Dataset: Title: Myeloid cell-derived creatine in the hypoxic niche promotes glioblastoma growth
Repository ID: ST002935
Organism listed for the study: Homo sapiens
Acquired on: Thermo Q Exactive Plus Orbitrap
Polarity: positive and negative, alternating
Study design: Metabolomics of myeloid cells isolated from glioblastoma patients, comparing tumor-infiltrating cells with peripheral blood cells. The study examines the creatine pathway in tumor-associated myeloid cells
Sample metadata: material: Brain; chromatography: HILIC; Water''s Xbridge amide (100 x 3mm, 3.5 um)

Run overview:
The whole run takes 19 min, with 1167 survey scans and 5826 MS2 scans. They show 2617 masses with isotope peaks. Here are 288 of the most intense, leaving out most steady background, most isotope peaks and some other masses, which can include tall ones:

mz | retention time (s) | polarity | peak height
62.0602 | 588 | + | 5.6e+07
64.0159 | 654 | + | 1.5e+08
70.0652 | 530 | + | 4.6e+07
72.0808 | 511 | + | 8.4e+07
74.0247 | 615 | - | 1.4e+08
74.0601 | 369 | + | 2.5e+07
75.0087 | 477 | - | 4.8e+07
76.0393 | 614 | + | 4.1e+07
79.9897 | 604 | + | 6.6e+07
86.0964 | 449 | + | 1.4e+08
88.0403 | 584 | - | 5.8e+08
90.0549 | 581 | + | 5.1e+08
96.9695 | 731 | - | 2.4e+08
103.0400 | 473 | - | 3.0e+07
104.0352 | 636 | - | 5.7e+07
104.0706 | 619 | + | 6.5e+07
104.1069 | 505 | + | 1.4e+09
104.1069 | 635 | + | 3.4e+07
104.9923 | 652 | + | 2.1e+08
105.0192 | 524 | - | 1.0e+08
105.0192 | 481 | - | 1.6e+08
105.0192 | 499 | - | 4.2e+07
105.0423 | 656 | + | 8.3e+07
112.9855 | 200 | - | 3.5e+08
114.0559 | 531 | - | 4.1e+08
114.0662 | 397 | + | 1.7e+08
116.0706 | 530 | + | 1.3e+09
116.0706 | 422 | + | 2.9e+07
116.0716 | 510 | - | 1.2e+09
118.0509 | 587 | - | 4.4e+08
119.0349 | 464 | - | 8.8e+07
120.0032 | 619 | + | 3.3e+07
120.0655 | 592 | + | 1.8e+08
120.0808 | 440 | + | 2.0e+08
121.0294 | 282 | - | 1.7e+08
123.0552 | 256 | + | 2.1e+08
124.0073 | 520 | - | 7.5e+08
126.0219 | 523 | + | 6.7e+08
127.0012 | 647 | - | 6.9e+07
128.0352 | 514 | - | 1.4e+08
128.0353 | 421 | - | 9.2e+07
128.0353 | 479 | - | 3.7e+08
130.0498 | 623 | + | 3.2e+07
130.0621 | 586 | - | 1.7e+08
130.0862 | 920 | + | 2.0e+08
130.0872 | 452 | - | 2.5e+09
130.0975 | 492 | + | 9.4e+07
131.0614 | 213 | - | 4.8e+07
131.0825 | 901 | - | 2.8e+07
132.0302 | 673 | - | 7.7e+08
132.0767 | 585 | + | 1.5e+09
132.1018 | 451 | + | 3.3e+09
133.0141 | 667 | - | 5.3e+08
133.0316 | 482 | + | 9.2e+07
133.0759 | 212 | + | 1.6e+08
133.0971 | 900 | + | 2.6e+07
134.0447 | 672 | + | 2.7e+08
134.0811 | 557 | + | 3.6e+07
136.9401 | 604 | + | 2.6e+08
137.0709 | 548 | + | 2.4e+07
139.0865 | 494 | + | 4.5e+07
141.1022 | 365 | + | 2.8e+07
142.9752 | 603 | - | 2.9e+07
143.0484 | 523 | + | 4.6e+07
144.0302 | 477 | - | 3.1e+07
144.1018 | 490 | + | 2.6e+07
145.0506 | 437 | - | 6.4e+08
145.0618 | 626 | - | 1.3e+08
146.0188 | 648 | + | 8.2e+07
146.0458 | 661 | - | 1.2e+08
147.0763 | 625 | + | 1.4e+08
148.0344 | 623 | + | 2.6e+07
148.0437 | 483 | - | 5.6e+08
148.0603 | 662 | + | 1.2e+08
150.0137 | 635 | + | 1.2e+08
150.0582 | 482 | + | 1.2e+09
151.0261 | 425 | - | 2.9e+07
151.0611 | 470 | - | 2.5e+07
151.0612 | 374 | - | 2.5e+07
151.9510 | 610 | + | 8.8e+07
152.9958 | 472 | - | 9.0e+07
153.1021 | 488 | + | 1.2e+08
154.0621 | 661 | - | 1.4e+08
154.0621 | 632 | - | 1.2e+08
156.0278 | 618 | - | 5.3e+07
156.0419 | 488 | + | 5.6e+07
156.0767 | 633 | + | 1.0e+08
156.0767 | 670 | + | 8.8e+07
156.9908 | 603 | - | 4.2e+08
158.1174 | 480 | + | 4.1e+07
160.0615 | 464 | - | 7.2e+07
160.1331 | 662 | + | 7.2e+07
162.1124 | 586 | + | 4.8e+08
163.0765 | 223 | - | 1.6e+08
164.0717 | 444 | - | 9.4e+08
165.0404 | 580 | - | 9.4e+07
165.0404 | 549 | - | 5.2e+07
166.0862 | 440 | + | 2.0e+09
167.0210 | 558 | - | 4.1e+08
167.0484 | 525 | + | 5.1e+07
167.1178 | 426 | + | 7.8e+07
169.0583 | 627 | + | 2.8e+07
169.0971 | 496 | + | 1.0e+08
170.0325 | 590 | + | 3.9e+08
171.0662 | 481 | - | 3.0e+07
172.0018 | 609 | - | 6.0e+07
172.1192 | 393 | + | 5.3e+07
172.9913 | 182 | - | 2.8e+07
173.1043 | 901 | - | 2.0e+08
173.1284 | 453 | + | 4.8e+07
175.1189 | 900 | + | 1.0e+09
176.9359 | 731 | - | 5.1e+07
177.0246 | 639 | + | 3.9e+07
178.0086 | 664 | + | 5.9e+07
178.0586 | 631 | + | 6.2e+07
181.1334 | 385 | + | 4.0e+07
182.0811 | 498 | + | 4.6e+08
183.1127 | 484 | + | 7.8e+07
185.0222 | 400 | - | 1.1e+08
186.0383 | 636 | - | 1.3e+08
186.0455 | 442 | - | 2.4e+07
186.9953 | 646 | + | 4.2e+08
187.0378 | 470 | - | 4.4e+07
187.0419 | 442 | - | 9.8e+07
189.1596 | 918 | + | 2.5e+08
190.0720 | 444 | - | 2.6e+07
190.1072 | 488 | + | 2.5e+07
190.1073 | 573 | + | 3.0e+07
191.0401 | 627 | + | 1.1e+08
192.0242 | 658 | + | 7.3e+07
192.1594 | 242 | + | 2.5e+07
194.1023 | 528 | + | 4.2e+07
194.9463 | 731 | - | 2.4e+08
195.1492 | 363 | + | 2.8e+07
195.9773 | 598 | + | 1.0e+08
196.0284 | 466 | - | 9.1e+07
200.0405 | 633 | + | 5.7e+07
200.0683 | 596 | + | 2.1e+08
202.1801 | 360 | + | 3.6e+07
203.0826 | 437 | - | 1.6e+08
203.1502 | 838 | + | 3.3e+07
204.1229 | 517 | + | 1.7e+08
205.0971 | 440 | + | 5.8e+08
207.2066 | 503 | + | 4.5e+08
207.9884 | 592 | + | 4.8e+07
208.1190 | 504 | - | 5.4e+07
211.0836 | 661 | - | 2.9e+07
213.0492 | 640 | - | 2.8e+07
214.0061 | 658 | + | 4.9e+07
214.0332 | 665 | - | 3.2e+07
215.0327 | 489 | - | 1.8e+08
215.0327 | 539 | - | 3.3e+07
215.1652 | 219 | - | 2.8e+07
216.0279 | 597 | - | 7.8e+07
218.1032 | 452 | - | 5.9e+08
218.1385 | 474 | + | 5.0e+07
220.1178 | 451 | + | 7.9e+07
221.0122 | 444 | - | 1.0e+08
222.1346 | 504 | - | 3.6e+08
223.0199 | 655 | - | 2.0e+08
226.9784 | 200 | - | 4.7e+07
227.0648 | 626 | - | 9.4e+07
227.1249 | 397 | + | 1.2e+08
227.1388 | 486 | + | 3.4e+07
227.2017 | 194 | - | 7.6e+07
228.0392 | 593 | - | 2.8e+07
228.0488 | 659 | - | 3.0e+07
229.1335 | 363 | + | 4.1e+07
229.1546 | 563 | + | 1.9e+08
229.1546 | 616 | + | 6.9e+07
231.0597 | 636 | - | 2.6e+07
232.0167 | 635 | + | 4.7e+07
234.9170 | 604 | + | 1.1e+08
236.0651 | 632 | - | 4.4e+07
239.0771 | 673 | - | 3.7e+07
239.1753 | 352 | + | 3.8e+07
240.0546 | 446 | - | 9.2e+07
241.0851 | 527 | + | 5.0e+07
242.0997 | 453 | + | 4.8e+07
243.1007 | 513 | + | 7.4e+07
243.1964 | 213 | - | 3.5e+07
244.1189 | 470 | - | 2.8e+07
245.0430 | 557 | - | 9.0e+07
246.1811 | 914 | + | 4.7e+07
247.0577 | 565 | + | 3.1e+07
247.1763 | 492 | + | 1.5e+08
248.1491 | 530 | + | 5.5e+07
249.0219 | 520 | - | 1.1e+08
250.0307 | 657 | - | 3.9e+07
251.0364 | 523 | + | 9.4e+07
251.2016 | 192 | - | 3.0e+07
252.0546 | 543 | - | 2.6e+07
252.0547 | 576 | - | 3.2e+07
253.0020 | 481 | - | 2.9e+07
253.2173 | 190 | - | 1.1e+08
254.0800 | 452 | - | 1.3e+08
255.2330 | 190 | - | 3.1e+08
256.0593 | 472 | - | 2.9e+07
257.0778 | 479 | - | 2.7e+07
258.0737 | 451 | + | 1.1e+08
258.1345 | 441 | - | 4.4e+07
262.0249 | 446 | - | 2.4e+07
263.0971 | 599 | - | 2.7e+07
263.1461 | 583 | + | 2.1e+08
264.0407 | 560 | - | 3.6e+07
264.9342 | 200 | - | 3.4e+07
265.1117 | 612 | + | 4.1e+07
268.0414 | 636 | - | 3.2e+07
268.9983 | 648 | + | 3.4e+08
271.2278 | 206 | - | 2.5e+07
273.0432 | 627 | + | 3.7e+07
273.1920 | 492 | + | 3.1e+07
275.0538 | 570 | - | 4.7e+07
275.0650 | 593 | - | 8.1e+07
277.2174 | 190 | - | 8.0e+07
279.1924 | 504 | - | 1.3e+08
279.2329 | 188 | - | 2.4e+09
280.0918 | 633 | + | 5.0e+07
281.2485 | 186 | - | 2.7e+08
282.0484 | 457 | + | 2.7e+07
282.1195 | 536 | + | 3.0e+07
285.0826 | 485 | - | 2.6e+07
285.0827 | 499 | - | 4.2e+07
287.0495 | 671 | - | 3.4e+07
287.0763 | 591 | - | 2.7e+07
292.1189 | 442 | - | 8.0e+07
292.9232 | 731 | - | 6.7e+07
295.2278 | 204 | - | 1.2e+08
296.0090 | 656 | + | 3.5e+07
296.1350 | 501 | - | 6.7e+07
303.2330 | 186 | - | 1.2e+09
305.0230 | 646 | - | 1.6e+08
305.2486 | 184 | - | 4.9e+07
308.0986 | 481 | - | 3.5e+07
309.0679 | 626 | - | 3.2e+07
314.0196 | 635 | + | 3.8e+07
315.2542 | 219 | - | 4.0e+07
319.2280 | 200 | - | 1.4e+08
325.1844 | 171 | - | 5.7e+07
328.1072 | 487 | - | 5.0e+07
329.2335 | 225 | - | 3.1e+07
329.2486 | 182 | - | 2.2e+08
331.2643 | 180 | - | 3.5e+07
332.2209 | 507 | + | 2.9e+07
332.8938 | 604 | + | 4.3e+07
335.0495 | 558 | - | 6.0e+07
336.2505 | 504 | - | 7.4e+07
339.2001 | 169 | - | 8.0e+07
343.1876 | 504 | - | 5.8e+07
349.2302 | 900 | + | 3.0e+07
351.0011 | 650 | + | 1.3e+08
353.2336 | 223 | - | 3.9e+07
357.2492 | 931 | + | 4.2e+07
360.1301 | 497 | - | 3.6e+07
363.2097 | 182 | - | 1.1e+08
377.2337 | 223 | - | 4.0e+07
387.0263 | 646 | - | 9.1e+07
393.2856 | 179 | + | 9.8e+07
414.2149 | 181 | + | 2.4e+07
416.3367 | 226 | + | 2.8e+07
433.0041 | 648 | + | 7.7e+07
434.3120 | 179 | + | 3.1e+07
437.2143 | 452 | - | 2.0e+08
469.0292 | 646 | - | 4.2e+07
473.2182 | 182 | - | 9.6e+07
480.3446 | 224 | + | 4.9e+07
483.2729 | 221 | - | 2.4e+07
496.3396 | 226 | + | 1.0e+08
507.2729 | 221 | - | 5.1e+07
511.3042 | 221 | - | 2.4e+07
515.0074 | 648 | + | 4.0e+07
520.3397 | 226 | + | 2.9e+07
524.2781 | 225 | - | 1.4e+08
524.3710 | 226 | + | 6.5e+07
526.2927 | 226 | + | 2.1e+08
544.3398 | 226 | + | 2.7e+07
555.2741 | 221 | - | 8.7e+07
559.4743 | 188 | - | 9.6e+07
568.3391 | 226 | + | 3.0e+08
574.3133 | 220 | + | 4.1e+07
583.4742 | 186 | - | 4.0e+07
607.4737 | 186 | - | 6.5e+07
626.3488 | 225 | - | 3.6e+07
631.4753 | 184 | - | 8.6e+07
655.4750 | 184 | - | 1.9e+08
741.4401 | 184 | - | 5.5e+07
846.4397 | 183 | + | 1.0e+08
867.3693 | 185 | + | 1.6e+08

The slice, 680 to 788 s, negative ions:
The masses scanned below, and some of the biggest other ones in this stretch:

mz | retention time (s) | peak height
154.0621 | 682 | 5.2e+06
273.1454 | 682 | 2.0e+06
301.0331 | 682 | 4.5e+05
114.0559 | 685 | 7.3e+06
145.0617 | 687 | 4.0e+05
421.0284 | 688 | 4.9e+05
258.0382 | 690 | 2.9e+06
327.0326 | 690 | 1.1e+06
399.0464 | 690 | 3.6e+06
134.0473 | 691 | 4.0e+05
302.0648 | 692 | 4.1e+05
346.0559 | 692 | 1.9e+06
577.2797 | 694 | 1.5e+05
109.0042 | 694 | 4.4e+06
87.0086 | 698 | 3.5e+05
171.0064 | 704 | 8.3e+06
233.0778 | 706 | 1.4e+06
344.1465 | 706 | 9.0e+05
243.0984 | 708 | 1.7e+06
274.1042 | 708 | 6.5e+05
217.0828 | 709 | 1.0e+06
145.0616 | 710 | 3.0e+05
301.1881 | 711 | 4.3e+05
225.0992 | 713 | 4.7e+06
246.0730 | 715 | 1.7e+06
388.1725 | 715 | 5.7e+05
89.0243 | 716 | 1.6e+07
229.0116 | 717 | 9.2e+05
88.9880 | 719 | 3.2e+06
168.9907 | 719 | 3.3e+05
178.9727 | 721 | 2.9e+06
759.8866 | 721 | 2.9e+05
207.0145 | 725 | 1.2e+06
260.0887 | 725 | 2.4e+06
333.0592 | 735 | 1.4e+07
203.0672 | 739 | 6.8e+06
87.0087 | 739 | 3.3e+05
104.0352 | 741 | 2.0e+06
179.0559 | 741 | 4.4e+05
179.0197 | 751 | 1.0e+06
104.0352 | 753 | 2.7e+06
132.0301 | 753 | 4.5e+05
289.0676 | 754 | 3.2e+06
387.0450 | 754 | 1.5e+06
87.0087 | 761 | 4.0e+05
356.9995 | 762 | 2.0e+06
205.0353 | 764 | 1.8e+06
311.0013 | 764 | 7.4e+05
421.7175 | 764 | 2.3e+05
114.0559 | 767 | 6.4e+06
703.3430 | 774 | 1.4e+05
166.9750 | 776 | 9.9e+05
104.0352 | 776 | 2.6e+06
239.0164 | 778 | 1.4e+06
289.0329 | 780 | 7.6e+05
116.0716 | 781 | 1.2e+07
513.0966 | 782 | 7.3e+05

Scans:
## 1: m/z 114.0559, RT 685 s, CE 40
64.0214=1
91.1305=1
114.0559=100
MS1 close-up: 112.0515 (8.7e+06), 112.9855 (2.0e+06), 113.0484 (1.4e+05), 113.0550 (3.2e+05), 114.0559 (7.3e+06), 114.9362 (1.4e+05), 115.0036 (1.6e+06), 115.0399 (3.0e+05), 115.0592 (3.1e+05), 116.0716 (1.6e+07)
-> The ion is C5H8NO2-. This scan alone may not settle the call.

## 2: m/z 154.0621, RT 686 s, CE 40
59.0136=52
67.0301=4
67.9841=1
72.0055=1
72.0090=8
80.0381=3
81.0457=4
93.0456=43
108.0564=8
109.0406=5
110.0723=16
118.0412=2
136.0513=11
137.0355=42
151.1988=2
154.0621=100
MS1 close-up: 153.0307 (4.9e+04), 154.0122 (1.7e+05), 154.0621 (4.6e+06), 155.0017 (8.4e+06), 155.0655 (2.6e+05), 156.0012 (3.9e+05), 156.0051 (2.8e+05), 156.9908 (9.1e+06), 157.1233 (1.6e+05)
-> The ion is C6H8N3O2-. Class: Carboxylic acids and derivatives.
Peaks: 59.0136 = C2H3O2- | 67.0301 = C3H3N2- | 72.0090 = C2H2NO2- | 81.0457 = C4H5N2- | 93.0456 = C5H5N2- | 108.0564 = C5H6N3- | 109.0406 = C5H5N2O- | 110.0723 = C5H8N3- | 118.0412 = C6H4N3- | 136.0513 = C6H6N3O- | 137.0355 = C6H5N2O2- | 154.0621 = C6H8N3O2- precursor

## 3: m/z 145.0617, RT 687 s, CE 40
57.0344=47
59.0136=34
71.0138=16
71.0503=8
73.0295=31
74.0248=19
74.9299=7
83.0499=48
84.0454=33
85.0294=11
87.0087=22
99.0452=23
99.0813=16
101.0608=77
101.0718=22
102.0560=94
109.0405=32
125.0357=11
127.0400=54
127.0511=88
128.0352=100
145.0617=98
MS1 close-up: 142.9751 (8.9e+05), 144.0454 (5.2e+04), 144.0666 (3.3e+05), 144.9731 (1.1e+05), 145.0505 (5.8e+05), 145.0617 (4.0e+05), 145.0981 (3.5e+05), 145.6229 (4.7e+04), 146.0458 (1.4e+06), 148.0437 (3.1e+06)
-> The ion is C5H9N2O3-. Class: Carboxylic acids and derivatives.
Peaks: 57.0344 = C3H5O- | 59.0136 = C2H3O2- | 71.0138 = C3H3O2- | 71.0503 = C4H7O- | 73.0295 = C3H5O2- | 74.0248 = C2H4NO2- | 84.0454 = C4H6NO- | 85.0294 = C4H5O2- | 87.0087 = C3H3O3- | 101.0718 = C4H9N2O- | 102.0560 = C4H8NO2- | 109.0405 = C5H5N2O- | 127.0511 = C5H7N2O2- | 128.0352 = C5H6NO3- | 145.0617 = C5H9N2O3- precursor

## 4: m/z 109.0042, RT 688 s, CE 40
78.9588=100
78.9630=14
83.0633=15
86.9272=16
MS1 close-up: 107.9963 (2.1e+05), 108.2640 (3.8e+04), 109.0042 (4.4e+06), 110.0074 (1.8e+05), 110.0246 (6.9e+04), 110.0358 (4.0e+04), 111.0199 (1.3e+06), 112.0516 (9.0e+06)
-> Reads as inorganic or metal-containing ion.

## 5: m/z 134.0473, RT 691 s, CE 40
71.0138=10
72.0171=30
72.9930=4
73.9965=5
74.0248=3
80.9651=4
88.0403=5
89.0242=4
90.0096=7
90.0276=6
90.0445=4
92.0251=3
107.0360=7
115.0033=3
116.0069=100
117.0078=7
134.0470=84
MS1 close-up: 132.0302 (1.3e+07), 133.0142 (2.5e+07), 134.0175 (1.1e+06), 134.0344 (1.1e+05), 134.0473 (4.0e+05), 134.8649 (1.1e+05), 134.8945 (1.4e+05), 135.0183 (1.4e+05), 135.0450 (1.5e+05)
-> The ion is C5H4N5-. Much of the strong signal is not assigned to this ion. The spectrum may be mixed.

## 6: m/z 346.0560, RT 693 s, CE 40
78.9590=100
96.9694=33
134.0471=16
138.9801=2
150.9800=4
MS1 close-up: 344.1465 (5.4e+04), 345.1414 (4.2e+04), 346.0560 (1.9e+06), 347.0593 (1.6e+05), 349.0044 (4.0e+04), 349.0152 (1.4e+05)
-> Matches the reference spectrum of adenosine 5'-monophosphate. Formula C10H14N5O7P, ion [M-H]-, structure c12ncn(C3OC(COP(=O)(O)O)C(O)C3O)c1ncnc2N. The spectrum does not separate it from 2'-Deoxyguanosine 5'-monophosphate (Nc1nc(=O)c2ncn(C3CC(O)C(COP(=O)(O)O)O3)c2[nH]1). (Purine nucleotides).
Peaks: 78.9590 = O3P- | 96.9694 = H2O4P- | 134.0471 = C5H4N5- | 138.9801 = C2H4O5P- | 150.9800 = C3H4O5P-

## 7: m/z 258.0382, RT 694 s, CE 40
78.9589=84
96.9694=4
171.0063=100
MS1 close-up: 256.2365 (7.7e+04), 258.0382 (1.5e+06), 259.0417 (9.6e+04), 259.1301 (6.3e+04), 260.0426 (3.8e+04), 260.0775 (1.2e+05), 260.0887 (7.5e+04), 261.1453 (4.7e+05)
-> Tentatively glycero-3-phosphoserine, NC(COP(=O)(O)OCC(O)CO)C(=O)O (C6H14NO8P, [M-H]-). Class: Glycerophospholipids.
Ranked candidates for C6H14NO8P [M-H]-: 64% glycero-3-phosphoserine, NC(COP(=O)(O)OCC(O)CO)C(=O)O | 5% NC(COP(=O)(O)OC(CO)CO)C(=O)O | 31% other
Peaks: 78.9589 = O3P- | 96.9694 = H2O4P- | 171.0063 = C3H8O6P-

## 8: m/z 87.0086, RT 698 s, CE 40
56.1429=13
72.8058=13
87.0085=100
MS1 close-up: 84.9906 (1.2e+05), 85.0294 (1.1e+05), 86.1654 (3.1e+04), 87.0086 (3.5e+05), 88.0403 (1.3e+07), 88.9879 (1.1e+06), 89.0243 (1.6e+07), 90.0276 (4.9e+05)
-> Tentative composition C3H3O3-. This ion alone may not settle the call.

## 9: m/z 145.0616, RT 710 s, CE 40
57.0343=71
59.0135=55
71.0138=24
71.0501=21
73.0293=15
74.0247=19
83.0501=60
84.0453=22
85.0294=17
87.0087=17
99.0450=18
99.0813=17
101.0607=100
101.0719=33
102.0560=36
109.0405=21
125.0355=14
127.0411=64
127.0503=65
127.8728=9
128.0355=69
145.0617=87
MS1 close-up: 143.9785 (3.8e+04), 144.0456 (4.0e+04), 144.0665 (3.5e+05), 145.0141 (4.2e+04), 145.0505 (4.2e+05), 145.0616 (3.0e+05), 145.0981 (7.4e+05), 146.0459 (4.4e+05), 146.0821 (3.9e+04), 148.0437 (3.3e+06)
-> The ion is C5H9N2O3-. The spectrum may be mixed.
Peaks: 57.0343 = C3H5O- | 59.0135 = C2H3O2- | 71.0138 = C3H3O2- | 71.0501 = C4H7O- | 73.0293 = C3H5O2- | 74.0247 = C2H4NO2- | 84.0453 = C4H6NO- | 85.0294 = C4H5O2- | 87.0087 = C3H3O3- | 101.0719 = C4H9N2O- | 102.0560 = C4H8NO2- | 109.0405 = C5H5N2O- | 127.0503 = C5H7N2O2- | 128.0355 = C5H6NO3- | 145.0617 = C5H9N2O3- precursor

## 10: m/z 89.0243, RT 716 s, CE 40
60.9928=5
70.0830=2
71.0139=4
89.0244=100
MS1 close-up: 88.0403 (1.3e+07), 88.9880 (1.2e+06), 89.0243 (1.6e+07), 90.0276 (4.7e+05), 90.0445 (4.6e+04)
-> Likely formula C3H6O3 ([M-H]-, ion C3H5O3-).
Peaks: 60.9928 = CHO3- | 71.0139 = C3H3O2- | 89.0244 = C3H5O3- precursor

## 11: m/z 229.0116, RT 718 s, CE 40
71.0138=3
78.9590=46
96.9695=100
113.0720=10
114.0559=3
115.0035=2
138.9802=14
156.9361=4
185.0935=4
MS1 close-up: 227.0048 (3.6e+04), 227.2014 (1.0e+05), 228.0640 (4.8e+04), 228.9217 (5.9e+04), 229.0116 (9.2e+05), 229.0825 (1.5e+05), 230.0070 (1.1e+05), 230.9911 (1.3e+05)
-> Tentatively Ribose-5-phosphate, O=CC(O)C(O)C(O)COP(=O)(O)O (C5H11O8P, [M-H]-).
Ranked candidates for C5H11O8P [M-H]-: 58% Ribose-5-phosphate, O=CC(O)C(O)C(O)COP(=O)(O)O | 8% Ribose 5-phosphate, O=P(O)(O)OCC1OC(O)C(O)C1O | 34% other
Peaks: 78.9590 = O3P- | 96.9695 = H2O4P- | 138.9802 = C2H4O5P-

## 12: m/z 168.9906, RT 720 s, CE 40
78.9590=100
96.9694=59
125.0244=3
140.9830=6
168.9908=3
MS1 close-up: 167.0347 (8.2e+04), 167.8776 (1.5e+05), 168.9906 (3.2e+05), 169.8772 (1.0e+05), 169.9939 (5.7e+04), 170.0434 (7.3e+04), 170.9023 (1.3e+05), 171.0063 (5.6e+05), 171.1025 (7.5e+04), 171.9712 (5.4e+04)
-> No annotation.

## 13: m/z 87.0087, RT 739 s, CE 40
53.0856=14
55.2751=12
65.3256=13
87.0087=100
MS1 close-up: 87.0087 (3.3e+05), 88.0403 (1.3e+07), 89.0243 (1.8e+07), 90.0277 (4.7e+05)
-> The ion is C3H3O3-. This ion alone may not settle the call.

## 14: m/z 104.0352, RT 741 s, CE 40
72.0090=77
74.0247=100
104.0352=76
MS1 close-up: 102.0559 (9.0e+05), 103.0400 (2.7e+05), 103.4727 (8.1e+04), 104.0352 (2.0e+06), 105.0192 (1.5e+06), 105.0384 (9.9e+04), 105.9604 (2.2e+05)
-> [M-H]- of C3H7NO3; a weak lead is SERINE, NC(CO)C(=O)O or something close to it. Class: Carboxylic acids and derivatives.
Ranked candidates for C3H7NO3 [M-H]-: 44% SERINE, NC(CO)C(=O)O | 56% other
Peaks: 72.0090 = C2H2NO2- | 74.0247 = C2H4NO2- | 104.0352 = C3H6NO3- precursor

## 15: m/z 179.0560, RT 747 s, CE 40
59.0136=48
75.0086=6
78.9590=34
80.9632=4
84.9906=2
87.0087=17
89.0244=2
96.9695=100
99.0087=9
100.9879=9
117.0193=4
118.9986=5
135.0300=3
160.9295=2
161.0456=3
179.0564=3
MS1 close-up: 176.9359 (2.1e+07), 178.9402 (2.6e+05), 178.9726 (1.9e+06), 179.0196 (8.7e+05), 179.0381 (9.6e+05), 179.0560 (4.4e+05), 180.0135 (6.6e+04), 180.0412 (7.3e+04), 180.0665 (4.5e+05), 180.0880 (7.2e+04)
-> The ion is C6H11O6-. Much of the strong signal is not assigned to this ion. The spectrum may be mixed.

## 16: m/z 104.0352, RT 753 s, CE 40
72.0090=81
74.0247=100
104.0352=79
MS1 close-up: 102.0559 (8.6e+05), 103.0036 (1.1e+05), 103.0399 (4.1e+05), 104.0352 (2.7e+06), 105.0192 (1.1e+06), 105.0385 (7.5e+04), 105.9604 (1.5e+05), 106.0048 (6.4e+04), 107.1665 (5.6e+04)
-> [M-H]- of C3H7NO3; a weak lead is SERINE, NC(CO)C(=O)O or something close to it. Class: Carboxylic acids and derivatives.
Ranked candidates for C3H7NO3 [M-H]-: 44% SERINE, NC(CO)C(=O)O | 56% other
Peaks: 72.0090 = C2H2NO2- | 74.0247 = C2H4NO2- | 104.0352 = C3H6NO3- precursor

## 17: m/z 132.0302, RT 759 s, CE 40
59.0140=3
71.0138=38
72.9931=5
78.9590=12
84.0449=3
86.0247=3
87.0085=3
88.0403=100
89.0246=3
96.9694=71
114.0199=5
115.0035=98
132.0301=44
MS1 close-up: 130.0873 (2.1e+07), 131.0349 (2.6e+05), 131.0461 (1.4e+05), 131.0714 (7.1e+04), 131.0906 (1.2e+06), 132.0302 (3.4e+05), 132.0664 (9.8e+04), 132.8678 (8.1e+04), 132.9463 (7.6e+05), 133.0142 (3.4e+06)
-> Tentative composition C4H6NO4-. This spectrum alone may not be enough to confirm it.
Peaks: 71.0138 = C3H3O2- | 72.9931 = C2HO3- | 88.0403 = C3H6NO2- | 114.0199 = C4H4NO3- | 115.0035 = C4H3O4- | 132.0301 = C4H6NO4- precursor

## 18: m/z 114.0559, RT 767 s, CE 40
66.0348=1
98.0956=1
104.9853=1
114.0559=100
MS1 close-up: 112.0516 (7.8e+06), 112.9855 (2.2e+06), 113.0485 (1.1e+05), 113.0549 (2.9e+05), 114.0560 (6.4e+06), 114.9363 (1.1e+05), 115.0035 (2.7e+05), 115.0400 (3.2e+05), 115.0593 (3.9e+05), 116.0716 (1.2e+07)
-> Likely formula C5H9NO2 ([M-H]-, ion C5H8NO2-).

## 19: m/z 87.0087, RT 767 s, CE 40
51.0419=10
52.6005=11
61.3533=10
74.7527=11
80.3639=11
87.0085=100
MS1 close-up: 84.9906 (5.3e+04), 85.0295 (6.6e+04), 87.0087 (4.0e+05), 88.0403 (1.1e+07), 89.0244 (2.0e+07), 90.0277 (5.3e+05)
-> The ion is C3H3O3-. This ion alone may not settle the call.

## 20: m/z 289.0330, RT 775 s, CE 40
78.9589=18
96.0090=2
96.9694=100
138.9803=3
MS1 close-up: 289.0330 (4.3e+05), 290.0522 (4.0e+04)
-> Tentatively Sedoheptulose 7-phosphate, O=C(CO)C(O)C(O)C(O)C(O)COP(=O)(O)O (C7H15O10P, [M-H]-). Class: Organooxygen compounds.
Ranked candidates for C7H15O10P [M-H]-: 55% Sedoheptulose 7-phosphate, O=C(CO)C(O)C(O)C(O)C(O)COP(=O)(O)O | 5% O=P(O)(O)OCC1OC(O)(CO)C(O)C(O)C1O | 40% other
Peaks: 78.9589 = O3P- | 96.9694 = H2O4P-

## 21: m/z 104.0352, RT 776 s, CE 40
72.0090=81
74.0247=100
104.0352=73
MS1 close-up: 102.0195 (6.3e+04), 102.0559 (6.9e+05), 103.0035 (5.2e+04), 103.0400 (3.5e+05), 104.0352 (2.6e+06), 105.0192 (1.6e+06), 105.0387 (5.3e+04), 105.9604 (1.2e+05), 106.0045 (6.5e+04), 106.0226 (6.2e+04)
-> Likely formula C3H7NO3 ([M-H]-, ion C3H6NO3-). Class: Carboxylic acids and derivatives. This scan alone may not settle the call.
Ranked candidates for C3H7NO3 [M-H]-: 43% SERINE, NC(CO)C(=O)O | 9% 2,3-dihydroxypropanamide, NC(=O)C(O)CO | 48% other
Peaks: 72.0090 = C2H2NO2- | 74.0247 = C2H4NO2- | 104.0352 = C3H6NO3- precursor

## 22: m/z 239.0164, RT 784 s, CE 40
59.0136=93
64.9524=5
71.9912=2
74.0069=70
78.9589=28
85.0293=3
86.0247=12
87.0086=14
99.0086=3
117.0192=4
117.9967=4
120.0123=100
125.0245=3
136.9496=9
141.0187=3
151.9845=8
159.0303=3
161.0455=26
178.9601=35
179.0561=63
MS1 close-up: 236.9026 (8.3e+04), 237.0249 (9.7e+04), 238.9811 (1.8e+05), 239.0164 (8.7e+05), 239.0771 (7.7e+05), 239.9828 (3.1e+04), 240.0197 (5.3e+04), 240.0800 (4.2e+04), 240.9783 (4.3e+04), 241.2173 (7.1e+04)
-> Tentatively Cystine, NC(CSSCC(N)C(=O)O)C(=O)O (C6H12N2O4S2, [M-H]-). Class: Carboxylic acids and derivatives. The spectrum may be mixed.
Ranked candidates for C6H12N2O4S2 [M-H]-: 62% Cystine, NC(CSSCC(N)C(=O)O)C(=O)O | 4% NC(CSSCC(N)C(=O)O)OC=O | 34% other
Peaks: 59.0136 = C2H3O2- | 64.9524 = HS2- | 74.0069 = C2H4NS- | 86.0247 = C3H4NO2- | 87.0086 = C3H3O3- | 120.0123 = C3H6NO2S- | 151.9845 = C3H6NO2S2-

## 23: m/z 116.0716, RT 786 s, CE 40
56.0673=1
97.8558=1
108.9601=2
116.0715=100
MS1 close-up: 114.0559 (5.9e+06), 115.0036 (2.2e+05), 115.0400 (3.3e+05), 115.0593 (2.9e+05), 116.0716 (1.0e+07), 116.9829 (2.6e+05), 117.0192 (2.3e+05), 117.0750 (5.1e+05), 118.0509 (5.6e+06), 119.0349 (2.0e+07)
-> The ion is C5H10NO2-.

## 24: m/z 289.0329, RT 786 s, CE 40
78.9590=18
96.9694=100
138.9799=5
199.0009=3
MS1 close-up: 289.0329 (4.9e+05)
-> Tentatively Sedoheptulose 7-phosphate, O=C(CO)C(O)C(O)C(O)C(O)COP(=O)(O)O (C7H15O10P, [M-H]-). Class: Organooxygen compounds.
Ranked candidates for C7H15O10P [M-H]-: 56% Sedoheptulose 7-phosphate, O=C(CO)C(O)C(O)C(O)C(O)COP(=O)(O)O | 5% O=P(O)(O)OCC1OC(O)(CO)C(O)C(O)C1O | 39% other
Peaks: 78.9590 = O3P- | 96.9694 = H2O4P- | 138.9799 = C2H4O5P-

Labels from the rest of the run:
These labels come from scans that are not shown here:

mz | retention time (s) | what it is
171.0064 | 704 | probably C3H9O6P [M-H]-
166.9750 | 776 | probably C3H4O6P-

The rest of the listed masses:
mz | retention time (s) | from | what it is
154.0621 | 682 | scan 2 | C6H8N3O2-
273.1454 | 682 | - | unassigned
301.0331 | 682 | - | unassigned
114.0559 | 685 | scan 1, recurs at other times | probably C5H8NO2- (perhaps background, or a peak's tail)
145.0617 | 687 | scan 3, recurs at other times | C5H9N2O3- (perhaps background, or a peak's tail)
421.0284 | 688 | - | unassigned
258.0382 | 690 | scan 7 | tentatively glycero-3-phosphoserine, C6H14NO8P [M-H]-
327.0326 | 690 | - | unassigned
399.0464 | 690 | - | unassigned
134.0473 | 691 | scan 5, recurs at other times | probably C5H4N5- (the spectrum may be mixed) (perhaps background, or a peak's tail)
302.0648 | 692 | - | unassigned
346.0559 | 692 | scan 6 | putatively adenosine 5'-monophosphate or an isomer, C10H14N5O7P [M-H]-
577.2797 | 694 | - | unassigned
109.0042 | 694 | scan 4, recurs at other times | probably an inorganic or metal-containing ion (perhaps background, or a peak's tail)
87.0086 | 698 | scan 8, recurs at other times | tentatively C3H3O3- (perhaps background, or a peak's tail)
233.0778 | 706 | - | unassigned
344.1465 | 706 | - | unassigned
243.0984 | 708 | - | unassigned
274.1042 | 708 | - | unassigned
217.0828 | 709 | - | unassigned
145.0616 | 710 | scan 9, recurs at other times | C5H9N2O3- (the spectrum may be mixed) (perhaps background, or a peak's tail)
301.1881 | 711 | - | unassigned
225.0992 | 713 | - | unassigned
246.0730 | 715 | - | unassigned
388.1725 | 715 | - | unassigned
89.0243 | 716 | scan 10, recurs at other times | probably C3H6O3 [M-H]- (perhaps background, or a peak's tail)
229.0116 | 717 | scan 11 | tentatively Ribose-5-phosphate, C5H11O8P [M-H]-
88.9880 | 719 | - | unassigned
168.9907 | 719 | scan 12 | unassigned
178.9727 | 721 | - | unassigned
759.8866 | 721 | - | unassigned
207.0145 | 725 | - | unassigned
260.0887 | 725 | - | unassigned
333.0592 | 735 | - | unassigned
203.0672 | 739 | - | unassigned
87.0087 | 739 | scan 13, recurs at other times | probably C3H3O3- (perhaps background, or a peak's tail)
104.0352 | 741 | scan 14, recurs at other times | tentatively SERINE or an isomer, C3H7NO3 [M-H]- (perhaps background, or a peak's tail)
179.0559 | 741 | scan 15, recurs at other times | probably C6H11O6- (the spectrum may be mixed) (perhaps background, or a peak's tail)
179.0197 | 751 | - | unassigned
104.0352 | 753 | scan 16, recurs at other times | tentatively SERINE or an isomer, C3H7NO3 [M-H]- (perhaps background, or a peak's tail)
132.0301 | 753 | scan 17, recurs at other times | tentatively C4H6NO4- (perhaps background, or a peak's tail)
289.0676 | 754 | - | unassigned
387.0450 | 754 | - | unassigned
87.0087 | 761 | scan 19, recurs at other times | probably C3H3O3- (perhaps background, or a peak's tail)
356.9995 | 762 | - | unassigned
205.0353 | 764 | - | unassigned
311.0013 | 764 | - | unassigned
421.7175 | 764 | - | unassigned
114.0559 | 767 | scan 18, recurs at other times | probably C5H9NO2 [M-H]- (perhaps background, or a peak's tail)
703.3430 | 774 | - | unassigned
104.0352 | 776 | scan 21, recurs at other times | probably C3H7NO3 [M-H]- (perhaps background, or a peak's tail)
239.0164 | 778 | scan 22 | tentatively Cystine, C6H12N2O4S2 [M-H]- (the spectrum may be mixed)
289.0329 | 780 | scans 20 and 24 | tentatively Sedoheptulose 7-phosphate, C7H15O10P [M-H]-
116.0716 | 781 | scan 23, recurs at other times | probably C5H10NO2- (perhaps background, or a peak's tail)
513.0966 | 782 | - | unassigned